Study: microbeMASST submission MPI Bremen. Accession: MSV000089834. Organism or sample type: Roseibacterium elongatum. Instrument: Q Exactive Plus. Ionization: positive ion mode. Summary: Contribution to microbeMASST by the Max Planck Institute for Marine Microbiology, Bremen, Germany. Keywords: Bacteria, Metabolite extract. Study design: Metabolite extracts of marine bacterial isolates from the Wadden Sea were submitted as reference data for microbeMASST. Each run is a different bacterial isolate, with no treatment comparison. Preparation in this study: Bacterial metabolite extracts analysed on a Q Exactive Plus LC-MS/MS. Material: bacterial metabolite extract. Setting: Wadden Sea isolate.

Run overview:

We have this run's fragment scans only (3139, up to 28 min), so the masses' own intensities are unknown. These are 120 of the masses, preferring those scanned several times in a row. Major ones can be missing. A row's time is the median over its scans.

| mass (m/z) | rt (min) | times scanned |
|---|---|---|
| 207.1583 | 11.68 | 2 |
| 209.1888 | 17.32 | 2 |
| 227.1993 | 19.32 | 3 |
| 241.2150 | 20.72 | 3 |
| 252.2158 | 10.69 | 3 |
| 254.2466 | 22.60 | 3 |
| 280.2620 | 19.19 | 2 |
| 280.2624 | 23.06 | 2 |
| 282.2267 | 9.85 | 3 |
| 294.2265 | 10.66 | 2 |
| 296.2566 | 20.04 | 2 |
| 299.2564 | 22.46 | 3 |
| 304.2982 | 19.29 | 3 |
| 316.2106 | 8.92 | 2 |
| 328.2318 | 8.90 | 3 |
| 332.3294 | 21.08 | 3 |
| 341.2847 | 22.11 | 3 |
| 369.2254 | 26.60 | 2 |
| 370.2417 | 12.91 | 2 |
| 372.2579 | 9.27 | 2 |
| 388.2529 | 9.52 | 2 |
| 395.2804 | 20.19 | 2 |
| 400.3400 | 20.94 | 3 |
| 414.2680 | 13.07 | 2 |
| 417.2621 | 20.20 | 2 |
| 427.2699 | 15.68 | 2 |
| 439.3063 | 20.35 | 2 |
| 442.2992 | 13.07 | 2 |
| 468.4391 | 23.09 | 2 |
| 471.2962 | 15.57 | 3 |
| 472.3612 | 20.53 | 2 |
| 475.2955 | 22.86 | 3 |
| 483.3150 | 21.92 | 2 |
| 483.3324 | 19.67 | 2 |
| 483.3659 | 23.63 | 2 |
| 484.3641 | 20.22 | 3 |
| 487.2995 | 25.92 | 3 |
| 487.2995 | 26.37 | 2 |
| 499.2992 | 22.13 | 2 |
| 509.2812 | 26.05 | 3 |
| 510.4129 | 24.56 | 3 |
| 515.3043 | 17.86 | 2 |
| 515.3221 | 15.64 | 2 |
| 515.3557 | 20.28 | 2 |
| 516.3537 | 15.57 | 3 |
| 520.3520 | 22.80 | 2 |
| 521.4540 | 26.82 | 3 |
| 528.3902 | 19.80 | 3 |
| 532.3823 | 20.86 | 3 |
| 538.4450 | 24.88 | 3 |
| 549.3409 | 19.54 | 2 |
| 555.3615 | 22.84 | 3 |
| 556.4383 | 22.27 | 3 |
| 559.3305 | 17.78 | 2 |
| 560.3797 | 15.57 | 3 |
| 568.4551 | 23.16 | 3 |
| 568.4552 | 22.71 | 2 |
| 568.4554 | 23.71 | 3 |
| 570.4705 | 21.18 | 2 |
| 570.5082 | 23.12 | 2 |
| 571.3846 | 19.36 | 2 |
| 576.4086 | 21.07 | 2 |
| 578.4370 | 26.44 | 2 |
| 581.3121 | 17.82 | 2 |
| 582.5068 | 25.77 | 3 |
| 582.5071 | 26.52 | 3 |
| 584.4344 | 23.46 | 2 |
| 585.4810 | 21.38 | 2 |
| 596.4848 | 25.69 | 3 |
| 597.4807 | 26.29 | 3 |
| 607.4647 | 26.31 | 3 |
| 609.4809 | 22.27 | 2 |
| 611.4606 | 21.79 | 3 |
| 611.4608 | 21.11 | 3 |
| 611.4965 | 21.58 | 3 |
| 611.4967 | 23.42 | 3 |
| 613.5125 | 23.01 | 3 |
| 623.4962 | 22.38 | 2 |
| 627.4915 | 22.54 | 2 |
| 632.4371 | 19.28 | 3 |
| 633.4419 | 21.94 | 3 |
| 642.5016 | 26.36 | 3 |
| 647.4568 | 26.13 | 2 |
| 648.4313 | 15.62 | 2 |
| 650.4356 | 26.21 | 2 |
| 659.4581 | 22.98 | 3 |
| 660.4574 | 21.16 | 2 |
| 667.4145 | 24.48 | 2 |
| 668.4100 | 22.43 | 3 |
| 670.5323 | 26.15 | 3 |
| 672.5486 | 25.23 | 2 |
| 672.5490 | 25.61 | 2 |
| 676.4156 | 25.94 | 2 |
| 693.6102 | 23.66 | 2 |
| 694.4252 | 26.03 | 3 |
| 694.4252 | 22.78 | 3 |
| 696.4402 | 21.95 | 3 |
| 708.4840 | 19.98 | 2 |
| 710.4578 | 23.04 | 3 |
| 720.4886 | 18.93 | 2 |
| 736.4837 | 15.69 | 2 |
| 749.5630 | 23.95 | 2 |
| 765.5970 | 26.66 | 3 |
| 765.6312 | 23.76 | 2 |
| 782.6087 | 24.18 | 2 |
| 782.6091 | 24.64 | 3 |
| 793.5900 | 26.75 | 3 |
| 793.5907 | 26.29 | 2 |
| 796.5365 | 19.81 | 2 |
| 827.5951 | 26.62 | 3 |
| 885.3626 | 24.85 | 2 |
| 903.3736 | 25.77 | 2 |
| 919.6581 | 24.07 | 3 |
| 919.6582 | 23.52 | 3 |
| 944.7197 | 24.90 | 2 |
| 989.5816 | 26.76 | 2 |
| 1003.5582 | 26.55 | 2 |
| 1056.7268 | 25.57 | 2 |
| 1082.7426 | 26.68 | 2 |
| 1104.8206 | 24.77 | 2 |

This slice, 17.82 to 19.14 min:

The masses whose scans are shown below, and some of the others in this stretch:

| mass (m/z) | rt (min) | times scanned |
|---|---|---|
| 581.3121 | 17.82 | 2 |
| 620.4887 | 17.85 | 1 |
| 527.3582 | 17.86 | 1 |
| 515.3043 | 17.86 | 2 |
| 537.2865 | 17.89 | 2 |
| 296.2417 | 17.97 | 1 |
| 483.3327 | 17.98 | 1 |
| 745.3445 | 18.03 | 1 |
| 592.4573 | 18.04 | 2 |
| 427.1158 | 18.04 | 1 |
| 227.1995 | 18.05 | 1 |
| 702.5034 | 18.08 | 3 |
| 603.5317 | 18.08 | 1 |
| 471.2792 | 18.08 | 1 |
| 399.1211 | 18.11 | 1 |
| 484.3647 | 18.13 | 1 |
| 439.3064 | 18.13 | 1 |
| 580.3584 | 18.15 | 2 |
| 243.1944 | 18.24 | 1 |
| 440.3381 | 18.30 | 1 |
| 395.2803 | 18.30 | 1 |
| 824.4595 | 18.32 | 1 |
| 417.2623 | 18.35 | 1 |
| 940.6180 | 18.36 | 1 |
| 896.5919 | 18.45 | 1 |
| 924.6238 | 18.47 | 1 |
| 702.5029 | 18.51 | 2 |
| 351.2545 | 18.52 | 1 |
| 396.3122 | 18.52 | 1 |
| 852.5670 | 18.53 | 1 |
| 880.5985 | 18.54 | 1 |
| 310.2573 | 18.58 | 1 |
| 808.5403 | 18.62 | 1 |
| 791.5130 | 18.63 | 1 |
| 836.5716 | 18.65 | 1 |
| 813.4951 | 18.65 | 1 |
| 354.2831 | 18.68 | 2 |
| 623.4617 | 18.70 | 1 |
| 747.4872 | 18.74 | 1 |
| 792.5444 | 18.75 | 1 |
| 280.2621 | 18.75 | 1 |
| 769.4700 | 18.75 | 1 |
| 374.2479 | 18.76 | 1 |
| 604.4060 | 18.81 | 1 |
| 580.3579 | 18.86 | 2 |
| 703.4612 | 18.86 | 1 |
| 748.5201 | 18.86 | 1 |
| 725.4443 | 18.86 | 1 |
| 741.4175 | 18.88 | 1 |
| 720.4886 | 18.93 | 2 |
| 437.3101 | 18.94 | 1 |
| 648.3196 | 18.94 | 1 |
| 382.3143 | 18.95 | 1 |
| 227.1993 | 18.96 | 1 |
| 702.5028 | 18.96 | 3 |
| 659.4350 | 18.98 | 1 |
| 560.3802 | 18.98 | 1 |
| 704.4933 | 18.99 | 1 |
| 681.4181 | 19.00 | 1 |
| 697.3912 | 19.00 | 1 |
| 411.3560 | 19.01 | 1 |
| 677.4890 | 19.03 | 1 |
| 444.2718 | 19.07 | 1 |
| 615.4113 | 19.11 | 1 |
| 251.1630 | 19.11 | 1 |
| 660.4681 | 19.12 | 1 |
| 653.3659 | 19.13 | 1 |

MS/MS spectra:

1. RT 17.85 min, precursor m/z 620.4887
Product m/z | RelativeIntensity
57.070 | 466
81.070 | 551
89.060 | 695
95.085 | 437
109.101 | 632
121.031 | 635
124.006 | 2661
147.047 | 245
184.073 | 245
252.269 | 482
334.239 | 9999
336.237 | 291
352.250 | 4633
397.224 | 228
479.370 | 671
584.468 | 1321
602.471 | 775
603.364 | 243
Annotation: Tentatively Sulfobacin A, CC(C)CCCCCCCCCCCC(O)CC(=O)NC(CS(=O)(=O)O)C(O)CCCCCCCCCCCC(C)C or a related isomer (C34H69NO6S, [M+H]+). Class: Fatty Acyls.
Peak assignments:
m/z 57.070 C4H9+
m/z 81.070 C6H9+
m/z 95.085 C7H11+
m/z 109.101 C8H13+
m/z 121.031 C4H9O2S+
m/z 124.006 C2H6NO3S+
m/z 252.269 C17H34N+
m/z 334.239 C17H36NO3S+
m/z 352.250 C17H38NO4S+
m/z 584.468 C34H66NO4S+ (loss of 2 H2O)

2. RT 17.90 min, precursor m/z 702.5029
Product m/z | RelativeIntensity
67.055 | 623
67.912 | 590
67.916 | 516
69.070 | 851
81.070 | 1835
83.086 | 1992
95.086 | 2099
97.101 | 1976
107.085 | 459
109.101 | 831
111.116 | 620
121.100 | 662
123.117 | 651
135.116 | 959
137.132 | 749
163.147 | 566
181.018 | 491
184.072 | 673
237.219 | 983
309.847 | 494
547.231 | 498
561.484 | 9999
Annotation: The ion is C38H73NO8P+.

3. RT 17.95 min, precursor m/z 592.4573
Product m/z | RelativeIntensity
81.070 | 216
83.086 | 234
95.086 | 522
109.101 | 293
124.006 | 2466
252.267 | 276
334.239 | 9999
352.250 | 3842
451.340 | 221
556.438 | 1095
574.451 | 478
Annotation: Ion C32H66NO6S+, likely [M+H]+ of C32H65NO6S; structure open.

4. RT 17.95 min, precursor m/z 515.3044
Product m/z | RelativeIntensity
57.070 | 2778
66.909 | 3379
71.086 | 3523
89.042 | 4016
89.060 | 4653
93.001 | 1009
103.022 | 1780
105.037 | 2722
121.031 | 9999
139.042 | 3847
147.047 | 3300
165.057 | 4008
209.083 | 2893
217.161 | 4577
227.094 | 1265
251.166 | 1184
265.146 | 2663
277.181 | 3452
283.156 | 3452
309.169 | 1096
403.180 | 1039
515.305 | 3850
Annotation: By mass alone: 89.060 C4H9O2+, 71.086 C5H11+, 57.070 C4H9+. Often a marker: 89.060 (polyethylene glycol unit); isomers are possible. Formula: undetermined. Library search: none.

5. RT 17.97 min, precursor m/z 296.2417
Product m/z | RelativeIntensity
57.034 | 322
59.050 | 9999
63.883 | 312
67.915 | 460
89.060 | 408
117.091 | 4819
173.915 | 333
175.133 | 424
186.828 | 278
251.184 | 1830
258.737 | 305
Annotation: Ion C14H34NO5+, likely [M+NH4]+ of C14H30O5; structure open.
Candidates for C14H30O5 [M+NH4]+, with the chance of each:
CCOCC(C)OCC(C)OCC(C)OCC(C)O, p=0.27
2-[2-[2-(2-ethoxypropoxy)propoxy]propoxy]propan-1-ol, CCOC(C)COC(C)COC(C)COC(C)CO, p=0.08
CCOCCCOCCCOCCCOCCCO (in silico), p=0.03
something else, p=0.62
Peak assignments:
m/z 59.050 C3H7O+
m/z 89.060 C4H9O2+
m/z 117.091 C6H13O2+

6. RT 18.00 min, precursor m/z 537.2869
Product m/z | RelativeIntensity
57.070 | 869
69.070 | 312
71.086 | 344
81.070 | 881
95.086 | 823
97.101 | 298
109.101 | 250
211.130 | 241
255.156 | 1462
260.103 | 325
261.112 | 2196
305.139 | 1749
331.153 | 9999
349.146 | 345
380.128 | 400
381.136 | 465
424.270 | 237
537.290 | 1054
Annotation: By mass alone: 95.086 C7H11+, 81.070 C6H9+, 57.070 C4H9+. Formula: undetermined. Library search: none.

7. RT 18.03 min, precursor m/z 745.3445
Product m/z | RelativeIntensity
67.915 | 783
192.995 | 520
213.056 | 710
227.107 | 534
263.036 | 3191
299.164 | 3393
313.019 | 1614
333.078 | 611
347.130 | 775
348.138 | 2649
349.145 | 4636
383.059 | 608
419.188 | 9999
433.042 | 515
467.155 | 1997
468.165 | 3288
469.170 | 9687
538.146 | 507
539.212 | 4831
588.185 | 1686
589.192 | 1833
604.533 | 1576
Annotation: Formula only (level 4): C38H45FN8O7, [M+H]+.
Peak assignments:
m/z 213.056 C10H10FO4+
m/z 419.188 C24H24FN4O2+
m/z 468.165 C26H22N5O4+
m/z 469.170 C23H25N4O7+
m/z 538.146 C24H21FN7O7+
m/z 588.185 C28H25FN8O6+•
m/z 589.192 C28H26FN8O6+

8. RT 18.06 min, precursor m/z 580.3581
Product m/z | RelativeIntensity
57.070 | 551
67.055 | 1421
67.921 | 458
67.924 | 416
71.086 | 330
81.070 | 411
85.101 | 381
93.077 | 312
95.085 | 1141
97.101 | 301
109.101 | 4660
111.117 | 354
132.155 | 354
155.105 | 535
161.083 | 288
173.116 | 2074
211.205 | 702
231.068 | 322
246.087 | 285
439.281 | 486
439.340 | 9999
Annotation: The ion is C28H55NO9P+.
Peak assignments:
m/z 57.070 C4H9+
m/z 67.055 C5H7+
m/z 81.070 C6H9+
m/z 95.085 C7H11+
m/z 109.101 C8H13+
m/z 173.116 C9H17O3+
m/z 211.205 C14H27O+
m/z 439.281 C21H44O7P+
m/z 439.340 C26H47O5+

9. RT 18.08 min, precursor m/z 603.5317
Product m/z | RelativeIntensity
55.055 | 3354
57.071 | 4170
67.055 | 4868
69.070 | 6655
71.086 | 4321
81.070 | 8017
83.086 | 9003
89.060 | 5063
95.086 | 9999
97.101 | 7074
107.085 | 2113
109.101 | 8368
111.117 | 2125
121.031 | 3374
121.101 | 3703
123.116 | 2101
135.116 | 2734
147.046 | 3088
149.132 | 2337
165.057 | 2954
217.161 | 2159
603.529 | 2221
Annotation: Ion C39H71O4+, likely [M+H-H2O]+ of C39H72O5; structure open.
Peak assignments:
m/z 55.055 C4H7+
m/z 57.071 C4H9+
m/z 67.055 C5H7+
m/z 69.070 C5H9+
m/z 71.086 C5H11+
m/z 81.070 C6H9+
m/z 83.086 C6H11+
m/z 95.086 C7H11+
m/z 97.101 C7H13+
m/z 107.085 C8H11+
m/z 109.101 C8H13+
m/z 111.117 C8H15+
m/z 121.101 C9H13+
m/z 135.116 C10H15+
m/z 149.132 C11H17+
m/z 603.529 C39H71O4+ (precursor)

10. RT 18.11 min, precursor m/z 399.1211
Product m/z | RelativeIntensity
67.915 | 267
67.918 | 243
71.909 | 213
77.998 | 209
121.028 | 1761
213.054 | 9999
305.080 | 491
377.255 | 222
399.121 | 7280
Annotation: Ion C25H19O5+, likely [M+H]+ of C25H18O5; structure open. Class: Benzene and substituted derivatives.
Candidates for C25H18O5 [M+H]+, with the chance of each:
bis[4-(2-hydroxyphenoxy)phenyl]methanone, O=C(c1ccc(Oc2ccccc2O)cc1)c1ccc(Oc2ccccc2O)cc1, p=0.13
bis[4-(4-hydroxyphenoxy)phenyl]methanone, O=C(c1ccc(Oc2ccc(O)cc2)cc1)c1ccc(Oc2ccc(O)cc2)cc1, p=0.12
something else, p=0.75
Peak assignments:
m/z 121.028 C7H5O2+
m/z 213.054 C13H9O3+
m/z 305.080 C19H13O4+ (loss of C6H6O)
m/z 399.121 C25H19O5+ (precursor)

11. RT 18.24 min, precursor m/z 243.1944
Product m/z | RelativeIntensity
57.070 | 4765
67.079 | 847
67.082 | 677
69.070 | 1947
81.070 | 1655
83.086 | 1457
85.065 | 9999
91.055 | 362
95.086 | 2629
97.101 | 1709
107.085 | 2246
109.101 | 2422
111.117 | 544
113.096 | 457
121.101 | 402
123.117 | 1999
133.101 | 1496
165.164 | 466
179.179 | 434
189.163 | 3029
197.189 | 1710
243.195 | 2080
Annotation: Ion C14H27O3+, likely [M+H]+ of C14H26O3; structure open. Class: Fatty Acyls.
Candidates for C14H26O3 [M+H]+, with the chance of each:
10-keto myristic acid, CCCCC(=O)CCCCCCCCC(=O)O, p=0.16
something else, p=0.84
Peak assignments:
m/z 57.070 C4H9+
m/z 69.070 C5H9+
m/z 81.070 C6H9+
m/z 83.086 C6H11+
m/z 85.065 C5H9O+
m/z 95.086 C7H11+
m/z 97.101 C7H13+
m/z 107.085 C8H11+
m/z 109.101 C8H13+
m/z 111.117 C8H15+
m/z 113.096 C7H13O+
m/z 121.101 C9H13+
m/z 133.101 C10H13+
m/z 165.164 C12H21+ (loss of C2H6O3)
m/z 179.179 C13H23+ (loss of CH2O2 + H2O)
m/z 189.163 C14H21+ (loss of 3 H2O)
m/z 197.189 C13H25O+ (loss of CH2O2)
m/z 243.195 C14H27O3+ (precursor)

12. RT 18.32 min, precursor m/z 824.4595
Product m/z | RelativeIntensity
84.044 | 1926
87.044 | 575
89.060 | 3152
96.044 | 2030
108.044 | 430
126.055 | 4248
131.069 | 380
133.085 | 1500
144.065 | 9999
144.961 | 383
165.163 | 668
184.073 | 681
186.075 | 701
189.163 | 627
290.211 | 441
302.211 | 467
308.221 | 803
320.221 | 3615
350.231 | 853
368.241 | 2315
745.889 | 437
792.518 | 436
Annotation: By mass alone: 165.163 C12H21+, 144.065 C6H10NO3+, 126.055 C6H8NO2+, 96.044 C5H6NO+, 89.060 C4H9O2+, 87.044 C4H7O2+, 84.044 C4H6NO+. Often a marker: 89.060 (polyethylene glycol unit), 84.044 (glutamate or glutamine fragment); isomers are possible. Formula: undetermined. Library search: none.

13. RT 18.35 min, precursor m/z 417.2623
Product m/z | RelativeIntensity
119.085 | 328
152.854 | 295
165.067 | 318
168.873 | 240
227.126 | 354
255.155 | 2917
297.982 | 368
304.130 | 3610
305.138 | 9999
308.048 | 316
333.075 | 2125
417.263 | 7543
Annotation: Ranked ion formulas (unconfirmed): C25H37O5+, score 0.23. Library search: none.

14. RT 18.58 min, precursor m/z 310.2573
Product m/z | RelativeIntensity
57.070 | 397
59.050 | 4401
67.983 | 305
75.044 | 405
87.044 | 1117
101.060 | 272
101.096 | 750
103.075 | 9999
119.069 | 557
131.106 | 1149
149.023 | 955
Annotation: Ion C15H36NO5+, likely [M+NH4]+ of C15H32O5; structure open.
Candidates for C15H32O5 [M+NH4]+, with the chance of each:
CCCCOCCOCCOCOCCOCCCC (in silico), p=0.19
something else, p=0.81
Peak assignments:
m/z 59.050 C3H7O+
m/z 75.044 C3H7O2+
m/z 87.044 C4H7O2+
m/z 101.096 C6H13O+
m/z 103.075 C5H11O2+
m/z 119.069 C5H11O3+
m/z 131.106 C7H15O2+

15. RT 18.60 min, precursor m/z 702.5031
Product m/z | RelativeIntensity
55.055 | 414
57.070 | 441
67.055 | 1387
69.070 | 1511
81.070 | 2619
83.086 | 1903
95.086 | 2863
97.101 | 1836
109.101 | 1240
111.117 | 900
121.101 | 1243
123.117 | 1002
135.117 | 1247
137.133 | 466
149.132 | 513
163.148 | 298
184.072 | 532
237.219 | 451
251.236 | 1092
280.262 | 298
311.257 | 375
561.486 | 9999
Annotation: The ion is C38H73NO8P+.
Peak assignments:
m/z 55.055 C4H7+
m/z 57.070 C4H9+
m/z 67.055 C5H7+
m/z 69.070 C5H9+
m/z 81.070 C6H9+
m/z 83.086 C6H11+
m/z 95.086 C7H11+
m/z 97.101 C7H13+
m/z 109.101 C8H13+
m/z 111.117 C8H15+
m/z 121.101 C9H13+
m/z 135.117 C10H15+
m/z 137.133 C10H17+
m/z 149.132 C11H17+
m/z 184.072 C5H15NO4P+
m/z 251.236 C17H31O+
m/z 561.486 C36H65O4+

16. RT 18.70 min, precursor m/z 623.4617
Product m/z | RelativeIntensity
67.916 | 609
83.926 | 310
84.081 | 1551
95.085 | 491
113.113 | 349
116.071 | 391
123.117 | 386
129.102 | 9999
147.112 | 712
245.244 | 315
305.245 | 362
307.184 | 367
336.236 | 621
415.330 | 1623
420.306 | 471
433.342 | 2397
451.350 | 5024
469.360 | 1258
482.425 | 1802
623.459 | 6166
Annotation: By mass alone: 147.112 C6H15N2O2+, 84.081 C5H10N+. Often a marker: 84.081 (lysine or pipecolate immonium); isomers are possible. Formula: undetermined. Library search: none.

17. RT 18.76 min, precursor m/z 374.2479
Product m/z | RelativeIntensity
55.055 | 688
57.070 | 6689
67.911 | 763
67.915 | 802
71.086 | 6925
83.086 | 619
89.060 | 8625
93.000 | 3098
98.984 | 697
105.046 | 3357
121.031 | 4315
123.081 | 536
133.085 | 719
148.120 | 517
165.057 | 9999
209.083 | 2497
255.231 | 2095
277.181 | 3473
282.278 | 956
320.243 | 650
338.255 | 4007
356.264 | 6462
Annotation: By mass alone: 123.081 C8H11O+, 89.060 C4H9O2+, 83.086 C6H11+, 71.086 C5H11+, 57.070 C4H9+, 55.055 C4H7+. Often a marker: 89.060 (polyethylene glycol unit); isomers are possible. Formula: undetermined. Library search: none.

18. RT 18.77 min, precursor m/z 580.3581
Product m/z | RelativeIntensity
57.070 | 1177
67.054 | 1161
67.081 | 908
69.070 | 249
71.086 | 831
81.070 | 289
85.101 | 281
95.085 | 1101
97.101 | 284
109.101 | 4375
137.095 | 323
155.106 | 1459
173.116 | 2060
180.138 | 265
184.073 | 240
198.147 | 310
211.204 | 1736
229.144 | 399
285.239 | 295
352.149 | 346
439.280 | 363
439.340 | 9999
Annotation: The ion is C28H55NO9P+.
Peak assignments:
m/z 57.070 C4H9+
m/z 67.054 C5H7+
m/z 71.086 C5H11+
m/z 95.085 C7H11+
m/z 109.101 C8H13+
m/z 155.106 C9H15O2+
m/z 173.116 C9H17O3+
m/z 439.340 C26H47O5+

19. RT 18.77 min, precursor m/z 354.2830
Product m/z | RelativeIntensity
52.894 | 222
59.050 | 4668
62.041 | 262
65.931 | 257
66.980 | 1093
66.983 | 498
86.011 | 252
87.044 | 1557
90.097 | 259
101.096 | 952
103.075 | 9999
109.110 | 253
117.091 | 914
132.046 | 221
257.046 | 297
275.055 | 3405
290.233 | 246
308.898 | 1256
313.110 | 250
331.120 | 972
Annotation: Ion C17H40NO6+, likely [M+NH4]+ of C17H36O6; structure open. A better scan would help confirm this.
Candidates for C17H36O6 [M+NH4]+, with the chance of each:
CCCCOCCOCCOCOCCOCCOCCCC, p=0.38
something else, p=0.62
Peak assignments:
m/z 59.050 C3H7O+
m/z 87.044 C4H7O2+
m/z 101.096 C6H13O+
m/z 103.075 C5H11O2+
m/z 117.091 C6H13O2+

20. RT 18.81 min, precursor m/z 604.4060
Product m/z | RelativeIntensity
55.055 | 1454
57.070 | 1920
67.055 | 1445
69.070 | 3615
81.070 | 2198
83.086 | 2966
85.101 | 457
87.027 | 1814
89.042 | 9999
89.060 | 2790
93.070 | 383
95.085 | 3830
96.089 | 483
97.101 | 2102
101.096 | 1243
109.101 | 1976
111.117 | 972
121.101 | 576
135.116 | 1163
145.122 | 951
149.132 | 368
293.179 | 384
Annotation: By mass alone: 145.122 C8H17O2+, 135.116 C10H15+, 121.101 C9H13+, 111.117 C8H15+, 109.101 C8H13+, 101.096 C6H13O+, 97.101 C7H13+, 95.085 C7H11+, 89.060 C4H9O2+, 83.086 C6H11+, 81.070 C6H9+, 69.070 C5H9+, 67.055 C5H7+, 57.070 C4H9+, 55.055 C4H7+. Often a marker: 89.060 (polyethylene glycol unit); isomers are possible. Formula: undetermined. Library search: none.

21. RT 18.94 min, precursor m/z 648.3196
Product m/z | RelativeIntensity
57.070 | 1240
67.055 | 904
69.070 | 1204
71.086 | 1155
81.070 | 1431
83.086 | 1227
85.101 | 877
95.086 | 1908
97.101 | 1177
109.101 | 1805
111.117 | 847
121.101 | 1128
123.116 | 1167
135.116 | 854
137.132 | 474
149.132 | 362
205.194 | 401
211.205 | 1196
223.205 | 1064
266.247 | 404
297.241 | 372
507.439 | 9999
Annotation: By mass alone: 135.116 C10H15+, 121.101 C9H13+, 111.117 C8H15+, 109.101 C8H13+, 97.101 C7H13+, 95.086 C7H11+, 85.101 C6H13+, 83.086 C6H11+, 81.070 C6H9+, 71.086 C5H11+, 69.070 C5H9+, 67.055 C5H7+, 57.070 C4H9+. Formula: undetermined. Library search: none.

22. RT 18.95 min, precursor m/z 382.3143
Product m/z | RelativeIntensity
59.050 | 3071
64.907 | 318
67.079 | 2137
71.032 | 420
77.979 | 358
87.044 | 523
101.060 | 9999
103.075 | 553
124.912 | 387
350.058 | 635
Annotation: By mass alone: 103.075 C5H11O2+, 101.060 C5H9O2+, 87.044 C4H7O2+, 59.050 C3H7O+. Formula: undetermined. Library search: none.

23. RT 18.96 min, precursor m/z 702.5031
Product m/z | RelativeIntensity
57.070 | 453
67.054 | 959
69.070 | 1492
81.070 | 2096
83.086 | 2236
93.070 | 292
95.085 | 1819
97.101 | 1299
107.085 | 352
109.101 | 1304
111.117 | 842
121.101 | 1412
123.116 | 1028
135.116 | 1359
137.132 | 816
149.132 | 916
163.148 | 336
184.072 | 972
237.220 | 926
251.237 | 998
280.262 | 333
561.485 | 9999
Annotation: The ion is C38H73NO8P+. Class: Glycerophospholipids.
Peak assignments:
m/z 57.070 C4H9+
m/z 67.054 C5H7+
m/z 69.070 C5H9+
m/z 81.070 C6H9+
m/z 83.086 C6H11+
m/z 95.085 C7H11+
m/z 97.101 C7H13+
m/z 109.101 C8H13+
m/z 111.117 C8H15+
m/z 121.101 C9H13+
m/z 135.116 C10H15+
m/z 137.132 C10H17+
m/z 149.132 C11H17+
m/z 184.072 C5H15NO4P+
m/z 237.220 C16H29O+
m/z 251.237 C17H31O+
m/z 561.485 C36H65O4+

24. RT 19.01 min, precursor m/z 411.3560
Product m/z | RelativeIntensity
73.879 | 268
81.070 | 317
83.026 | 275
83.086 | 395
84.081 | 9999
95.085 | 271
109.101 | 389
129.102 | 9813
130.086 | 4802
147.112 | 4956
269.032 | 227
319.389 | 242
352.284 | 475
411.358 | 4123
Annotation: Ion C24H47N2O3+, likely [M+H]+ of C24H46N2O3; structure open.
Peak assignments:
m/z 84.081 C5H10N+
m/z 129.102 C6H13N2O+
m/z 130.086 C6H12NO2+
m/z 147.112 C6H15N2O2+
m/z 352.284 C21H38NO3+ (loss of C3H9N)
m/z 411.358 C24H47N2O3+ (precursor)

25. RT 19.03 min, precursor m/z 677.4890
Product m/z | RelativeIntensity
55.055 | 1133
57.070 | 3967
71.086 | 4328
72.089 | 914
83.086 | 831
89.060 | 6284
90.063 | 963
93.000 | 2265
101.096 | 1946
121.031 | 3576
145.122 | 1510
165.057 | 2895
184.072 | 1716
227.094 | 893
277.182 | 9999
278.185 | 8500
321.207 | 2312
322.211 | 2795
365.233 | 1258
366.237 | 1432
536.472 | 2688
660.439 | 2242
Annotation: Best ion formula, uncertain: C36H71NO8P+. What was isolated is the M+1 isotope of that ion.

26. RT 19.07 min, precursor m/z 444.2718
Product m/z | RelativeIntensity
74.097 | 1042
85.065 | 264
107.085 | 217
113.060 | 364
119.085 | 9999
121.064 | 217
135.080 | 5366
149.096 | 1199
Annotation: Formula only (level 4): ion C26H38NO5+; adduct uncertain.
Peak assignments:
m/z 74.097 C4H12N+
m/z 119.085 C9H11+
m/z 135.080 C9H11O+
m/z 149.096 C10H13O+

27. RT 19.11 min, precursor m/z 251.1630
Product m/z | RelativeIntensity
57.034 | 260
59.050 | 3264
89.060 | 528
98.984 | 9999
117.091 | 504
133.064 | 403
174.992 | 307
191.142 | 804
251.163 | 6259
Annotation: Best ion formula, uncertain: C15H23O3+. Some main peaks are unassigned, so the spectrum may be mixed.

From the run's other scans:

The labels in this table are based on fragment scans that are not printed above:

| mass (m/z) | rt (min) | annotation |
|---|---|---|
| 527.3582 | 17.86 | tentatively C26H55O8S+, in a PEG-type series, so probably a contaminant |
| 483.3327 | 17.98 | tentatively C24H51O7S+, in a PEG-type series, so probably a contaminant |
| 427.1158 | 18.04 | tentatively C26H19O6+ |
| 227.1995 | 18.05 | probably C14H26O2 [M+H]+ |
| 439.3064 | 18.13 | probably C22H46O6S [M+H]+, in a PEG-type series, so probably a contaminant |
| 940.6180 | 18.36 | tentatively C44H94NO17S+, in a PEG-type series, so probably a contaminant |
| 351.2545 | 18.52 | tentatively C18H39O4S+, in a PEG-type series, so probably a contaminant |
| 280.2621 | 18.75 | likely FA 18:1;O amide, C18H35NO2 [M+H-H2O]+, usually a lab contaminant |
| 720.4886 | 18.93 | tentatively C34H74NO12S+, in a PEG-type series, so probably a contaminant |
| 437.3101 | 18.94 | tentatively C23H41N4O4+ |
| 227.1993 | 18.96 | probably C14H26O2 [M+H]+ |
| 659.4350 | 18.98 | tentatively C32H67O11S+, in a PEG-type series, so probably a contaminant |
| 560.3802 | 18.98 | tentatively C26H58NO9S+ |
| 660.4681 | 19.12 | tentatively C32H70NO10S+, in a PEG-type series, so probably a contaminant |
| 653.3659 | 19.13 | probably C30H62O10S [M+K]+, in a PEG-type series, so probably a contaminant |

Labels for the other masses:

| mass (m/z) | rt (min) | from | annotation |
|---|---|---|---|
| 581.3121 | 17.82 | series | probably a PEG-type polymer or detergent, one of a series with steps of C2H4O |
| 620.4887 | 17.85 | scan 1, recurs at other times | tentatively Sulfobacin A or an isomer, C34H69NO6S [M+H]+ (perhaps background, or a peak's tail) |
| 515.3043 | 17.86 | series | probably a PEG-type polymer or detergent, one of a series with steps of C2H4O |
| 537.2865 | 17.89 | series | probably a PEG-type polymer or detergent, one of a series with steps of C2H4O |
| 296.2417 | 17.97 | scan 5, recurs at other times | probably C14H30O5 [M+NH4]+ (perhaps background, or a peak's tail) |
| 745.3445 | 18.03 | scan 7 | probably C38H45FN8O7 [M+H]+ |
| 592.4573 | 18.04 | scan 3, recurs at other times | probably C32H65NO6S [M+H]+ (perhaps background, or a peak's tail) |
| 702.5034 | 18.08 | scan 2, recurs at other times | probably C38H73NO8P+ (perhaps background, or a peak's tail) |
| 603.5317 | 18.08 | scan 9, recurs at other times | probably C39H72O5 [M+H-H2O]+ (perhaps background, or a peak's tail) |
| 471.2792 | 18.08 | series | probably a PEG-type polymer or detergent, one of a series with steps of C2H4O |
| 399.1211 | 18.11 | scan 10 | probably C25H18O5 [M+H]+ |
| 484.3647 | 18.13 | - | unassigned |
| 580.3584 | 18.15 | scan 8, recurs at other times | C28H55NO9P+ (perhaps background, or a peak's tail) |
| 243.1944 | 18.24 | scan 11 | probably C14H26O3 [M+H]+ |
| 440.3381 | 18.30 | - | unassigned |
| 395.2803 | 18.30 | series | probably a PEG-type polymer or detergent, one of a series with steps of C2H4O |
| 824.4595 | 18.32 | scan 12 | unassigned |
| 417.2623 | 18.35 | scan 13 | unassigned |
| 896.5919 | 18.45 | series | probably a PEG-type polymer or detergent, one of a series with steps of C2H4O |
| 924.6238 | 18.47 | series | probably a PEG-type polymer or detergent, one of a series with steps of C2H4O |
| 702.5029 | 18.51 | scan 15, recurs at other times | C38H73NO8P+ (perhaps background, or a peak's tail) |
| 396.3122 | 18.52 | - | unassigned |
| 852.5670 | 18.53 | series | probably a PEG-type polymer or detergent, one of a series with steps of C2H4O |
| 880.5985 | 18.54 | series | probably a PEG-type polymer or detergent, one of a series with steps of C2H4O |
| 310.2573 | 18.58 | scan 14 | probably C15H32O5 [M+NH4]+ |
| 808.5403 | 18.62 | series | probably a PEG-type polymer or detergent, one of a series with steps of C2H4O |
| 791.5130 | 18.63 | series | probably a PEG-type polymer or detergent, one of a series with steps of C2H4O |
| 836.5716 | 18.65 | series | probably a PEG-type polymer or detergent, one of a series with steps of C2H4O |
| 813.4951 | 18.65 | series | probably a PEG-type polymer or detergent, one of a series with steps of C2H4O |
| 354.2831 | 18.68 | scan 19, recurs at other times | probably C17H36O6 [M+NH4]+ (perhaps background, or a peak's tail) |
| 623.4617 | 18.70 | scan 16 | unassigned |
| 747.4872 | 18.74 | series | probably a PEG-type polymer or detergent, one of a series with steps of C2H4O |
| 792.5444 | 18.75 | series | probably a PEG-type polymer or detergent, one of a series with steps of C2H4O |
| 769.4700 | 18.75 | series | probably a PEG-type polymer or detergent, one of a series with steps of C2H4O |
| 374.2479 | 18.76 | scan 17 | unassigned |
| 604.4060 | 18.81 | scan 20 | unassigned |
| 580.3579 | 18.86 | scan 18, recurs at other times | C28H55NO9P+ (perhaps background, or a peak's tail) |
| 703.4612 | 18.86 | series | probably a PEG-type polymer or detergent, one of a series with steps of C2H4O |
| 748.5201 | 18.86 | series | probably a PEG-type polymer or detergent, one of a series with steps of C2H4O |
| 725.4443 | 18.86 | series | probably a PEG-type polymer or detergent, one of a series with steps of C2H4O |
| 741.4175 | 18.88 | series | probably a PEG-type polymer or detergent, one of a series with steps of C2H4O |
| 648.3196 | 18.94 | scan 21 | unassigned |
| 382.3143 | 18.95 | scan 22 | unassigned |
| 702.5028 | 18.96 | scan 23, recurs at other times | C38H73NO8P+ (perhaps background, or a peak's tail) |
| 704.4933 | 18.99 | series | probably a PEG-type polymer or detergent, one of a series with steps of C2H4O |
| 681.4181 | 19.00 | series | probably a PEG-type polymer or detergent, one of a series with steps of C2H4O |
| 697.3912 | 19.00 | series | probably a PEG-type polymer or detergent, one of a series with steps of C2H4O |
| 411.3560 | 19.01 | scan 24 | probably C24H46N2O3 [M+H]+ |
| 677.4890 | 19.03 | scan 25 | perhaps an isotope peak of C36H71NO8P+ |
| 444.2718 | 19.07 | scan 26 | C26H38NO5+ |
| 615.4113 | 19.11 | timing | probably [M+H]+ of the molecule that gives 653.3659 (C30H62O10S), in a PEG-type series, so probably a contaminant |
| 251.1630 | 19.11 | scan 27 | tentatively C15H23O3+ (the spectrum may be mixed) |

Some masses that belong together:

- At 19.13 min, 2 masses probably come from one molecule, C30H62O10S, in a PEG-type series, so probably a contaminant: 653.3659 [M+K]+ and 615.4113 [M+H]+.